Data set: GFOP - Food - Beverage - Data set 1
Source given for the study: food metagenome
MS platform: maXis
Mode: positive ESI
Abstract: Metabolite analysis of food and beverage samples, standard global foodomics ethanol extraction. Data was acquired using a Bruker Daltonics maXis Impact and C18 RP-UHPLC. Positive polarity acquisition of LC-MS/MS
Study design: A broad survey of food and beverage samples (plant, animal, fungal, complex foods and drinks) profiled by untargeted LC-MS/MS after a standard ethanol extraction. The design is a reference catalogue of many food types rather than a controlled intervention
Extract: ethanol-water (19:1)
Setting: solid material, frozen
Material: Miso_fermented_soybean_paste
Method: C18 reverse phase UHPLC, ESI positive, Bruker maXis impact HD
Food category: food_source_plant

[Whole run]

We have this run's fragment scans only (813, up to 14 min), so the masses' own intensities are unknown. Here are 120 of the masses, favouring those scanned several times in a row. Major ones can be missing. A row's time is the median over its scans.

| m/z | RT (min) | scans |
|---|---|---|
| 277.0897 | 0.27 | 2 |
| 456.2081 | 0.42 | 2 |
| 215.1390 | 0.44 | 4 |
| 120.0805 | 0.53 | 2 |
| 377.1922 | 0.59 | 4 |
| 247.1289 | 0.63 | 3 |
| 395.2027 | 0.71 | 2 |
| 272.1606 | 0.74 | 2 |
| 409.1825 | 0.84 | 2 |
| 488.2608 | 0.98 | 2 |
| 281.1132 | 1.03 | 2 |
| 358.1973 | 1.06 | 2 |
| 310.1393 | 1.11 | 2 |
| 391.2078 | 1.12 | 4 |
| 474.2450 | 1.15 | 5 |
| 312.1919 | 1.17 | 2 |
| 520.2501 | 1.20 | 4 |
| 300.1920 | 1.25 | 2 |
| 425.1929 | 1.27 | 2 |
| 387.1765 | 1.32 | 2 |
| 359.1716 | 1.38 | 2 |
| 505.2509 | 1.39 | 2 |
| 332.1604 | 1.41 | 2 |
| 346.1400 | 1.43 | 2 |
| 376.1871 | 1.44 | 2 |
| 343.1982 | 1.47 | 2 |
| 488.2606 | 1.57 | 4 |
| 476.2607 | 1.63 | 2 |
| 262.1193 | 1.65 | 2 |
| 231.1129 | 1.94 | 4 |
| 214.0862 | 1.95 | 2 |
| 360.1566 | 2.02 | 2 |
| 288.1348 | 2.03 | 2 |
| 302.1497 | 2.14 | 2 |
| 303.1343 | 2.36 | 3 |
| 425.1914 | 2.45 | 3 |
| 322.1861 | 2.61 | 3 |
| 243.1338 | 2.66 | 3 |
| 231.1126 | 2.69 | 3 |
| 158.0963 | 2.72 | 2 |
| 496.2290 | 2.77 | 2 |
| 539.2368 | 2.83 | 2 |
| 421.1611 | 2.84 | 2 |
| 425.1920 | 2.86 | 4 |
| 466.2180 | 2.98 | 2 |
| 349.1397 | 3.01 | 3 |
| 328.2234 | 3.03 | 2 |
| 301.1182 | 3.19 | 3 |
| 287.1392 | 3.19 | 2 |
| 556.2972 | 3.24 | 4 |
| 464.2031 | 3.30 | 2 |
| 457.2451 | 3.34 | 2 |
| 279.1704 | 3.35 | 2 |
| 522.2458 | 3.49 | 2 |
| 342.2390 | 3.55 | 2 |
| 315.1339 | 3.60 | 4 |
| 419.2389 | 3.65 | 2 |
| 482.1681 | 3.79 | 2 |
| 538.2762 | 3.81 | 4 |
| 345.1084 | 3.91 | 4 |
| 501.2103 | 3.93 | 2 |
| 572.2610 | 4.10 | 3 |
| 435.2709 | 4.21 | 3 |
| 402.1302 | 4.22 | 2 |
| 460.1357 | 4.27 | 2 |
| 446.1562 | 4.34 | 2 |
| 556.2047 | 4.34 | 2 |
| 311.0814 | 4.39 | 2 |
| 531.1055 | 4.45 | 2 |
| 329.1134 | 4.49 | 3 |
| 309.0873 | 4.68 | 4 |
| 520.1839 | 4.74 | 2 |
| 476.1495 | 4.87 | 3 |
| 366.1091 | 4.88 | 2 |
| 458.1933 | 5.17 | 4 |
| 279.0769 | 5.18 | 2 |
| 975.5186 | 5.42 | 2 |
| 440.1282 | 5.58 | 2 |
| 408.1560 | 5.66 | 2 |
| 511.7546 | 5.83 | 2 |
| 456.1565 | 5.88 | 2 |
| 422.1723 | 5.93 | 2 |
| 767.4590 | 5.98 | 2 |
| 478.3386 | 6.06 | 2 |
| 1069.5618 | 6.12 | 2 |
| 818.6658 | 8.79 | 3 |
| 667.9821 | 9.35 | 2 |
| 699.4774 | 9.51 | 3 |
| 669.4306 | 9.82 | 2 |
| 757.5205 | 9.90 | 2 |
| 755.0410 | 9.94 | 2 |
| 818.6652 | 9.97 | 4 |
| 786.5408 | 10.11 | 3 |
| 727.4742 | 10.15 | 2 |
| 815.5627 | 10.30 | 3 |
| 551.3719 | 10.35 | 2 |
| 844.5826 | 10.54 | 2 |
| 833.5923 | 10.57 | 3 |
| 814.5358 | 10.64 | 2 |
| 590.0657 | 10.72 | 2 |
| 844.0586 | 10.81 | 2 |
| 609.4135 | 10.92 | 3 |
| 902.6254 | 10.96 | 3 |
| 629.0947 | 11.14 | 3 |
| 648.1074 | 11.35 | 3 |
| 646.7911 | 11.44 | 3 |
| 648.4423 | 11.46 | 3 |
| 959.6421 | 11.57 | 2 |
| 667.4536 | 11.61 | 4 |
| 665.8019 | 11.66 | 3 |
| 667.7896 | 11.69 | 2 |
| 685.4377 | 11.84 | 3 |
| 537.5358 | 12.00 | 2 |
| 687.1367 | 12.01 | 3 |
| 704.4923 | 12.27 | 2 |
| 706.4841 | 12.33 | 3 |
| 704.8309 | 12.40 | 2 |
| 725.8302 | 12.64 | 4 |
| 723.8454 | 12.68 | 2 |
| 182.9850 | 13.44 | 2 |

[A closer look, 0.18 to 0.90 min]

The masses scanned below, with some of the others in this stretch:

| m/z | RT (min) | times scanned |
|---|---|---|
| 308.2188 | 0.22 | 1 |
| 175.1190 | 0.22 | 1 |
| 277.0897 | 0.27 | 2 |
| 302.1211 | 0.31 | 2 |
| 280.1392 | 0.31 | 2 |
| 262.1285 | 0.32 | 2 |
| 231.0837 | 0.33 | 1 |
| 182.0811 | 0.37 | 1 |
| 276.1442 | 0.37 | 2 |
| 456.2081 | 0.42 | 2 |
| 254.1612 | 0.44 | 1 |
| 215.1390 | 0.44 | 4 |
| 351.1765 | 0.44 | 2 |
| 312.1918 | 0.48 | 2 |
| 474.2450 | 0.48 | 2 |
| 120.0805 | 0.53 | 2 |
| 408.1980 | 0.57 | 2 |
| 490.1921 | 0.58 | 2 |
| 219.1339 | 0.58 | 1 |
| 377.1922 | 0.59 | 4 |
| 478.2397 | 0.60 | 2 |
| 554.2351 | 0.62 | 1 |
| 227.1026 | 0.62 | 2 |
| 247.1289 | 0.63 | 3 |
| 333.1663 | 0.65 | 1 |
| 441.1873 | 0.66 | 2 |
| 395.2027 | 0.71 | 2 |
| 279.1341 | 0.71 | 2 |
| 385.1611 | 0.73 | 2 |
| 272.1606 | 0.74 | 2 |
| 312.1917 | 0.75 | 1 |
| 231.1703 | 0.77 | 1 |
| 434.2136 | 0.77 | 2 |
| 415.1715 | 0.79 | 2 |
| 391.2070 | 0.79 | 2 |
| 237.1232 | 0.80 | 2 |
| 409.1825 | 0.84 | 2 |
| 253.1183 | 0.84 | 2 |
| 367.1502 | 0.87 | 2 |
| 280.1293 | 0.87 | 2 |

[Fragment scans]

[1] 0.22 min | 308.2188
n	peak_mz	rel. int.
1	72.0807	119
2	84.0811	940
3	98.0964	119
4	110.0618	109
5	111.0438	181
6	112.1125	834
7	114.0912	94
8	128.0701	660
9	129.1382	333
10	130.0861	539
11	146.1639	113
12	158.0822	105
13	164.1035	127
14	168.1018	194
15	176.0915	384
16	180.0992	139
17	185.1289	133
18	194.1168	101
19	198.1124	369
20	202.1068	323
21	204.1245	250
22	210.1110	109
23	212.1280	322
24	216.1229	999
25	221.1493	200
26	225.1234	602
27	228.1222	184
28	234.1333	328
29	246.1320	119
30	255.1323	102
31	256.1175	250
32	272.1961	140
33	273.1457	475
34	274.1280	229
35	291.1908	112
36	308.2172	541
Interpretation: C13H30N3O5+; most likely C13H29N3O5 as [M+H]+. No structure assigned.
Chance of each structure for C13H29N3O5 [M+H]+: NCCCNCCCCNCC(=O)C(O)C(O)C(O)CO (in silico), p=17%; none of these, p=83%

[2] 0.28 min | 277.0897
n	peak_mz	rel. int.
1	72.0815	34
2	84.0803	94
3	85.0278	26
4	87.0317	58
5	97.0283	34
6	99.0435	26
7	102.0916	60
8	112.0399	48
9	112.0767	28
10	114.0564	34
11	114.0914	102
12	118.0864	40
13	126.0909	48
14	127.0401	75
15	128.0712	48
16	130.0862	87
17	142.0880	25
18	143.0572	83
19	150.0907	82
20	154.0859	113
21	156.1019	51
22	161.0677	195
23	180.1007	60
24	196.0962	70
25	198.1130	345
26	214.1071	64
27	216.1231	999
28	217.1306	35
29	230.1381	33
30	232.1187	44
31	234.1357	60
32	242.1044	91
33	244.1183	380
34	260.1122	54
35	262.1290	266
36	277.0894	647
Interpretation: Composition C9H18NaO8+; not identified further. This scan alone may not settle the call. Some main peaks are unassigned, so the spectrum may be mixed.

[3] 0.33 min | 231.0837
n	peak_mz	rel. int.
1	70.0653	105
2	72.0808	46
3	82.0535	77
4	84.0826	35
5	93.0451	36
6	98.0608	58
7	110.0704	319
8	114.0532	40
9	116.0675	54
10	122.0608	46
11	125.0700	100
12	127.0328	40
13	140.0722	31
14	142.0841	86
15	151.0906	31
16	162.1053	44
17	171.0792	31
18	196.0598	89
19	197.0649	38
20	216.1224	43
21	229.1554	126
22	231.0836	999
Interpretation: By mass alone: 93.0451 C5H5N2+, 72.0808 C4H10N+, 70.0653 C4H8N+.

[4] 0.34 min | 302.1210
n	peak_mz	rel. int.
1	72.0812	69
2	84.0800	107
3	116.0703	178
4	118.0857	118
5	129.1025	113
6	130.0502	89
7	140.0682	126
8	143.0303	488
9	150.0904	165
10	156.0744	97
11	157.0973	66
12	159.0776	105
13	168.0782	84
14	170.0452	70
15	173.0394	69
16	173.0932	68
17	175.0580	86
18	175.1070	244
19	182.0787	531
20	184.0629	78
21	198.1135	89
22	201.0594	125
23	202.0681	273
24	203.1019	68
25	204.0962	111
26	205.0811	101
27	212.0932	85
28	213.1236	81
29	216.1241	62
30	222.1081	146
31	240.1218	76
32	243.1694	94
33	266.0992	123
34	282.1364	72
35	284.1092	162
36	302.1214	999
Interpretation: C11H21NNaO7+; most likely C11H21NO7 as [M+Na]+. No structure assigned.

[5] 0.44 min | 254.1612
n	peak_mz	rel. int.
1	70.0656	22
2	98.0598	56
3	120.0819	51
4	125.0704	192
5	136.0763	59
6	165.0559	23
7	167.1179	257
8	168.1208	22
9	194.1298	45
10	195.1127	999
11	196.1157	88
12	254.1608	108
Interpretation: Peaks explained: 195.1127 C10H15N2O2+, 167.1179 C9H15N2O+, 125.0704 C6H9N2O+. [M+H]+ of C11H19N5O2; a weak lead is Verpacamide A, NC(N)=NCCCC1NC(=O)C2CCCN2C1=O or something close to it. Class: Carboxylic acids and derivatives.

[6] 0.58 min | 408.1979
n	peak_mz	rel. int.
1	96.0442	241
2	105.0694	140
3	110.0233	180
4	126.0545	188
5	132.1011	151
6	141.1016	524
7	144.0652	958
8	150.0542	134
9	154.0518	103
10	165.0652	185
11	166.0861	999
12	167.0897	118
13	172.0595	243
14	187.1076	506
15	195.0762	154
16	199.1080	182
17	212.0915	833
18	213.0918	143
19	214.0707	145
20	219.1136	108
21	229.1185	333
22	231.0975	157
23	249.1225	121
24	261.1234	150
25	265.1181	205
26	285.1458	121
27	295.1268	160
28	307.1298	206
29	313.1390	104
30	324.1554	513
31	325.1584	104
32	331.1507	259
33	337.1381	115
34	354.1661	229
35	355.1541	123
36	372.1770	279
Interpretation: C16H30N3O9+; most likely C16H29N3O9 as [M+H]+. No structure assigned.

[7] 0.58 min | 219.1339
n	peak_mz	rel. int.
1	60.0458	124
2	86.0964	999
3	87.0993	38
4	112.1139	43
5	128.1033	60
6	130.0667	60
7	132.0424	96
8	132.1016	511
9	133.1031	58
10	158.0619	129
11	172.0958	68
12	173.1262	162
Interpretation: C9H19N2O4+; most likely C9H18N2O4 as [M+H]+. No structure assigned. Class: Carboxylic acids and derivatives. This scan alone may not settle the call.
Chance of each structure for C9H18N2O4 [M+H]+: Serylleucine, CC(C)CC(NC(=O)C(N)CO)C(=O)O, p=17%; Ser-Ile, CCC(C)C(NC(=O)C(N)CO)C(=O)O, p=5%; Leu-Ser, CC(C)CC(N)C(=O)NC(CO)C(=O)O, p=3%; none of these, p=75%

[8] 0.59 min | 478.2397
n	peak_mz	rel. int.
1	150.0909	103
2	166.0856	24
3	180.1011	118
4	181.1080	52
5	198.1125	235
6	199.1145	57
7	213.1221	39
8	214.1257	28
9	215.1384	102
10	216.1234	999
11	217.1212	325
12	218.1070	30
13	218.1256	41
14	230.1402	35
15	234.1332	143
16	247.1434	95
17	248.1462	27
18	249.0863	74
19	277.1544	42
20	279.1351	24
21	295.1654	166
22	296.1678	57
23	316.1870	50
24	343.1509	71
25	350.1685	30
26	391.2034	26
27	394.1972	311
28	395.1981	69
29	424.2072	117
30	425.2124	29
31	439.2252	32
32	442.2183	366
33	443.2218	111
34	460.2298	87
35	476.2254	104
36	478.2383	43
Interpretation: Assigned product ions: 442.2183 C20H32N3O8+, 217.1212 C14H17O2+, 216.1234 C10H18NO4+. C20H36N3O10+; most likely C20H35N3O10 as [M+H]+. No structure assigned.

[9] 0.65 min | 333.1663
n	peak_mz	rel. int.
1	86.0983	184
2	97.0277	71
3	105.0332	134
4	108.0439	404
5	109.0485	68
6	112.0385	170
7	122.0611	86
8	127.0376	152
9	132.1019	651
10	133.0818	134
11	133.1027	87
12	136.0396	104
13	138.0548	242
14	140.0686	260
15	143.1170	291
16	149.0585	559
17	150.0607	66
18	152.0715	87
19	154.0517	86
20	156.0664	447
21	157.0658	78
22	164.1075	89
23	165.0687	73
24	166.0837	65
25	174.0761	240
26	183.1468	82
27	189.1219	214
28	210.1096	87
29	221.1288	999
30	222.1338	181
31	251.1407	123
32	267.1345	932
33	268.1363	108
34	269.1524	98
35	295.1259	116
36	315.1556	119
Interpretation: Peaks explained: 267.1345 C13H19N2O4+, 221.1288 C12H17N2O2+, 149.0585 C9H9O2+, 132.1019 C6H14NO2+. Tentative composition C14H25N2O7+.
Chance of each structure for C14H26N2O8 [M+H-H2O]+: CC(C)CC(NC(=O)CNCC(=O)C(O)C(O)C(O)CO)C(=O)O (in silico), p=9%; CCC(C)C(NC(=O)CNCC(=O)C(O)C(O)C(O)CO)C(=O)O (in silico), p=3%; none of these, p=88%

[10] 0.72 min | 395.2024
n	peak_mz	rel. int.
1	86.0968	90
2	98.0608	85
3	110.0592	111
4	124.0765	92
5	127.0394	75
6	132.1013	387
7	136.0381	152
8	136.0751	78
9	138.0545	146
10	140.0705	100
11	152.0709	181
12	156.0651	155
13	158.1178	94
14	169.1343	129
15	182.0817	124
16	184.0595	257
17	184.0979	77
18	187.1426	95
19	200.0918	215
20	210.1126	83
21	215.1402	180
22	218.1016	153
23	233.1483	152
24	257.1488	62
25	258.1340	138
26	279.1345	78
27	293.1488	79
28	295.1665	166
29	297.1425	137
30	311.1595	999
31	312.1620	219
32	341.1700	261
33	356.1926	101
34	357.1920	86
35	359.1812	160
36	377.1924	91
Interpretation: C16H31N2O9+; most likely C16H30N2O9 as [M+H]+. No structure assigned. Class: Carboxylic acids and derivatives.

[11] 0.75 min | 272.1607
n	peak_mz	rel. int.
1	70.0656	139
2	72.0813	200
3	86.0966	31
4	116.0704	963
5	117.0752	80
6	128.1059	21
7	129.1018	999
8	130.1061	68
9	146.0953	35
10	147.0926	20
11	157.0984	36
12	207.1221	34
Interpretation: Fragments: 129.1018 C6H13N2O+, 116.0704 C5H10NO2+. C12H22N3O4+; most likely C12H21N3O4 as [M+H]+. No structure assigned.
Chance of each structure for C12H21N3O4 [M+H]+: Val-Gly-Pro, CC(C)C(N)C(=O)NCC(=O)N1CCCC1C(=O)O, p=8%; Gly-Val-Pro, CC(C)C(NC(=O)CN)C(=O)N1CCCC1C(=O)O, p=8%; none of these, p=84%

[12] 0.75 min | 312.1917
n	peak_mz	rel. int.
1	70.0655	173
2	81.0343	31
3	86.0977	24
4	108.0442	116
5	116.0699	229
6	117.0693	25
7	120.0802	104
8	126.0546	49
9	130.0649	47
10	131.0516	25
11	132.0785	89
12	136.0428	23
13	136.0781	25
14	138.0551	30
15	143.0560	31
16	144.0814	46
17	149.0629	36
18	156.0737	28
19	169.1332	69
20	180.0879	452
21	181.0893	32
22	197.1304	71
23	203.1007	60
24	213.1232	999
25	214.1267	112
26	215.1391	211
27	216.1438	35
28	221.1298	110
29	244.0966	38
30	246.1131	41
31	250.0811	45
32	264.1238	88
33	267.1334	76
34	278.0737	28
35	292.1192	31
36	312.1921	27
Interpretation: Fragment formulas: 213.1232 C10H17N2O3+, 116.0699 C5H10NO2+. [M+H]+ of C15H25N3O4; a weak lead is Val-pro-pro, CC(C)C(N)C(=O)N1CCCC1C(=O)N1CCCC1C(=O)O or something close to it. Class: Polypeptides.

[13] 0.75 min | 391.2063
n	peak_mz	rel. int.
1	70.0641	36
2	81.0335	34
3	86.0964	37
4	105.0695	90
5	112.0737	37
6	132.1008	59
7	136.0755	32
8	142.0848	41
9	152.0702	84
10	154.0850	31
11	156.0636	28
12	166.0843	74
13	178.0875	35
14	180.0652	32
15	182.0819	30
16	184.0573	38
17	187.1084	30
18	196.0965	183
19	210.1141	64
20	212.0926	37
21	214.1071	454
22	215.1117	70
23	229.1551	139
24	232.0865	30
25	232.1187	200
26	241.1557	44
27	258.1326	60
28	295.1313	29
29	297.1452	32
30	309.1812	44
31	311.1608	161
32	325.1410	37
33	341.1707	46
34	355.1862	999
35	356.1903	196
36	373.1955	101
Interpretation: C17H31N2O8+; most likely C17H30N2O8 as [M+H]+. No structure assigned. This scan alone may not settle the call.

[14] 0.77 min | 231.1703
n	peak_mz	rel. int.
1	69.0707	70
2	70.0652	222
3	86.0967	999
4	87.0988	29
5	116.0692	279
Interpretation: [M+H]+ of C11H22N2O3; a weak lead is H-Ile-Val-OH, CCC(C)C(N)C(=O)NC(C(=O)O)C(C)C or something close to it. Class: Carboxylic acids and derivatives.
Chance of each structure for C11H22N2O3 [M+H]+: H-Ile-Val-OH, CCC(C)C(N)C(=O)NC(C(=O)O)C(C)C, p=11%; Leucylvaline, CC(C)CC(N)C(=O)NC(C(=O)O)C(C)C, p=9%; none of these, p=80%

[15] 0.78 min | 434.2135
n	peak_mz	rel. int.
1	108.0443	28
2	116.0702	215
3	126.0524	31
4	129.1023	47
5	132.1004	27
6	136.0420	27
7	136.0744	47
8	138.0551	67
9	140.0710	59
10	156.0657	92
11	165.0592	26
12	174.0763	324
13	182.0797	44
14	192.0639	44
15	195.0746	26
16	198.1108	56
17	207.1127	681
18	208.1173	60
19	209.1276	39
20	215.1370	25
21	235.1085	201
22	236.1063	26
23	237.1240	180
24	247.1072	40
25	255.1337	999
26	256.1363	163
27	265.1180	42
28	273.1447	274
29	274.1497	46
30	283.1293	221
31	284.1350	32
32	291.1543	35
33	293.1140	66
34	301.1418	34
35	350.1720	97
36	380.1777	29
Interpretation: Fragments: 283.1293 C13H19N2O5+, 273.1447 C12H21N2O5+, 255.1337 C12H19N2O4+, 207.1127 C11H15N2O2+, 174.0763 C7H12NO4+, 116.0702 C5H10NO2+. C18H32N3O9+; most likely C18H31N3O9 as [M+H]+. No structure assigned.

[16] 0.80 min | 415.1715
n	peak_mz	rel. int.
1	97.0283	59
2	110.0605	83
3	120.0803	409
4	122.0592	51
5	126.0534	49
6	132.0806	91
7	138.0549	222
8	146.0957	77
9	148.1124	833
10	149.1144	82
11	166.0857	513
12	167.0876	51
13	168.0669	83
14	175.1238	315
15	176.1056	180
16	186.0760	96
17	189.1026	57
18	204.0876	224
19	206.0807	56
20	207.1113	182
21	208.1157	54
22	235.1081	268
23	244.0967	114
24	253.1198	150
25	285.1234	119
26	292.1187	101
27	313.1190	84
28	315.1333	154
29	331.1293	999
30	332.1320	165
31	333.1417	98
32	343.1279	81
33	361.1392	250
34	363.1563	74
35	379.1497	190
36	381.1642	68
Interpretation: Precursor loses 2 H2O to 379.1497, 3 H2O to 361.1392, C6H12O6 to 235.1081. By mass alone: 138.0549 C7H8NO2+, 132.0806 C9H10N+, 120.0803 C8H10N+, 97.0283 C5H5O2+.

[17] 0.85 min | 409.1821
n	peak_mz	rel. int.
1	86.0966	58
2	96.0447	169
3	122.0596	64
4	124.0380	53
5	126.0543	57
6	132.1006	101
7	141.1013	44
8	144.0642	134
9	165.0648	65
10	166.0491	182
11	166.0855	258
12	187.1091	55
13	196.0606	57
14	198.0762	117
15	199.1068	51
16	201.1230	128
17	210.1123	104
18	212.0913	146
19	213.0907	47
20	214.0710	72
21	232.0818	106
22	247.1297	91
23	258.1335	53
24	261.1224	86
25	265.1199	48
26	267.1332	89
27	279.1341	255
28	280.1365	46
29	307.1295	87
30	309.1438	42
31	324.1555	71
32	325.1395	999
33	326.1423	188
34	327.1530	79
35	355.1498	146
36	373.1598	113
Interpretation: Tentative composition C16H29N2O10+.
Chance of each structure for C16H28N2O10 [M+H]+: CC(C)CC(NC(=O)C(CC(=O)O)NCC(=O)C(O)C(O)C(O)CO)C(=O)O (in silico), p=6%; N-(1-deoxyfructos-1-yl)-isoleucyl-aspartate, CCC(C)C(NCC1(O)OCC(O)C(O)C1O)C(=O)NC(CC(=O)O)C(=O)O, p=4%; none of these, p=90%

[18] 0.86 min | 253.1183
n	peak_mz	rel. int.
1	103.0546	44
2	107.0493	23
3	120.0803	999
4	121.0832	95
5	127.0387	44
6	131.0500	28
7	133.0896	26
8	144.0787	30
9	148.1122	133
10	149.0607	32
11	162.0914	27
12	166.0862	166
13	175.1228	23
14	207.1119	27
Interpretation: Composition C12H17N2O4+; not identified further. Class: Carboxylic acids and derivatives.

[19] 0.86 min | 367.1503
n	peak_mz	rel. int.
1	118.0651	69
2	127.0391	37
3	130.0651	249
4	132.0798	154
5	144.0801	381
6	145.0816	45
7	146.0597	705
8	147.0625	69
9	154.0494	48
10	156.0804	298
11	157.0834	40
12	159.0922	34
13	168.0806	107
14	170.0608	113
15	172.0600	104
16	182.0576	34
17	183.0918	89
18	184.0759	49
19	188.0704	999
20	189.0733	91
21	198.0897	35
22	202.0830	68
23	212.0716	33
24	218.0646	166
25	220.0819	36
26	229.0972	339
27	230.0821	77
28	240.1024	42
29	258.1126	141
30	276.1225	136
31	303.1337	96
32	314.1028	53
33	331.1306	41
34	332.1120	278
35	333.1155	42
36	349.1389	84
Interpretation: C17H22N2O7, seen as [M+H]+. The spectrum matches 1-beta-D-Glucopyranosyl-L-tryptophan, NC(Cc1cn(C2OC(CO)C(O)C(O)C2O)c2ccccc12)C(=O)O (MSI level 2). Class: Nucleosides, nucleotides, and analogues > Nucleoside and nucleotide analogues.

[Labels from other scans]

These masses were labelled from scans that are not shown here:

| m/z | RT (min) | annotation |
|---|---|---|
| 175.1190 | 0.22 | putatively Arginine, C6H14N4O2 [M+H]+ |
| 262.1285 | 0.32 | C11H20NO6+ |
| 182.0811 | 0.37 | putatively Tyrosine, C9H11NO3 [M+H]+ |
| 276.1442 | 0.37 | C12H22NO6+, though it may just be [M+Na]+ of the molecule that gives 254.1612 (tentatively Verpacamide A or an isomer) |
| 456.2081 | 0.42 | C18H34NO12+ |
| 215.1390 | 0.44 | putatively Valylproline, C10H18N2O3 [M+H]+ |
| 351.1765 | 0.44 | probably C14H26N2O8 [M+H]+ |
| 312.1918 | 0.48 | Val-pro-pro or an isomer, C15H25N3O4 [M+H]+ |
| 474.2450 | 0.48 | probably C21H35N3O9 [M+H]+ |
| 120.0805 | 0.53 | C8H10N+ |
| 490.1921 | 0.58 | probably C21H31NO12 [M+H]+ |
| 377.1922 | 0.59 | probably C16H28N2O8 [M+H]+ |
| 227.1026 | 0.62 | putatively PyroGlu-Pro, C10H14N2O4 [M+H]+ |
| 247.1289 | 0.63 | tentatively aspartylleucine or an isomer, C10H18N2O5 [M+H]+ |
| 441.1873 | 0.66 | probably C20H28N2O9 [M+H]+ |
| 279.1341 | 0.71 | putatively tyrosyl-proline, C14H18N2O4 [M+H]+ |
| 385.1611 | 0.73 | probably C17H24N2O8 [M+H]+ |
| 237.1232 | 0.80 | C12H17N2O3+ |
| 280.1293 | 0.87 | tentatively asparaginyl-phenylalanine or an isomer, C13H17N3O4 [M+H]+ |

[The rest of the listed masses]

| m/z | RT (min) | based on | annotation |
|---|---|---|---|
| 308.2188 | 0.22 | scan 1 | probably C13H29N3O5 [M+H]+ |
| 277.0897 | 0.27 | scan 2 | probably C9H18NaO8+ (the spectrum may be mixed) |
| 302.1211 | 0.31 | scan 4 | probably C11H21NO7 [M+Na]+ |
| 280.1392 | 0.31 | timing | probably [M+H]+ of the molecule that gives 302.1211 (C11H21NO7) |
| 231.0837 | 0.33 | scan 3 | unknown |
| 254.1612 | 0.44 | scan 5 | tentatively Verpacamide A or an isomer, C11H19N5O2 [M+H]+ |
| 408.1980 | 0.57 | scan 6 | probably C16H29N3O9 [M+H]+ |
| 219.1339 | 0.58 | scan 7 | probably C9H18N2O4 [M+H]+ |
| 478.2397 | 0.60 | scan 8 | probably C20H35N3O10 [M+H]+ |
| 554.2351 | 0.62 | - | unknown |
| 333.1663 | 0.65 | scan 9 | tentatively C14H25N2O7+ |
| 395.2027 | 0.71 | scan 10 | probably C16H30N2O9 [M+H]+ |
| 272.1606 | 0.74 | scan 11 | probably C12H21N3O4 [M+H]+ |
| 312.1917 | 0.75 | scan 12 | tentatively Val-pro-pro or an isomer, C15H25N3O4 [M+H]+ |
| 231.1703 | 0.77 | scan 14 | tentatively H-Ile-Val-OH or an isomer, C11H22N2O3 [M+H]+ |
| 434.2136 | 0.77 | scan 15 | probably C18H31N3O9 [M+H]+ |
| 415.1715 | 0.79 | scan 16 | unknown |
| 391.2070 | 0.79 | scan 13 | probably C17H30N2O8 [M+H]+ |
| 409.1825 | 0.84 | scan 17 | tentatively C16H29N2O10+ |
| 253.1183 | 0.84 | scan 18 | C12H17N2O4+ |
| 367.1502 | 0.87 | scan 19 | putatively 1-beta-D-Glucopyranosyl-L-tryptophan, C17H22N2O7 [M+H]+ |

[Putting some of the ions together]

- At 0.31 min, 2 masses probably come from one molecule, C11H21NO7: 302.1211 [M+Na]+ and 280.1392 [M+H]+.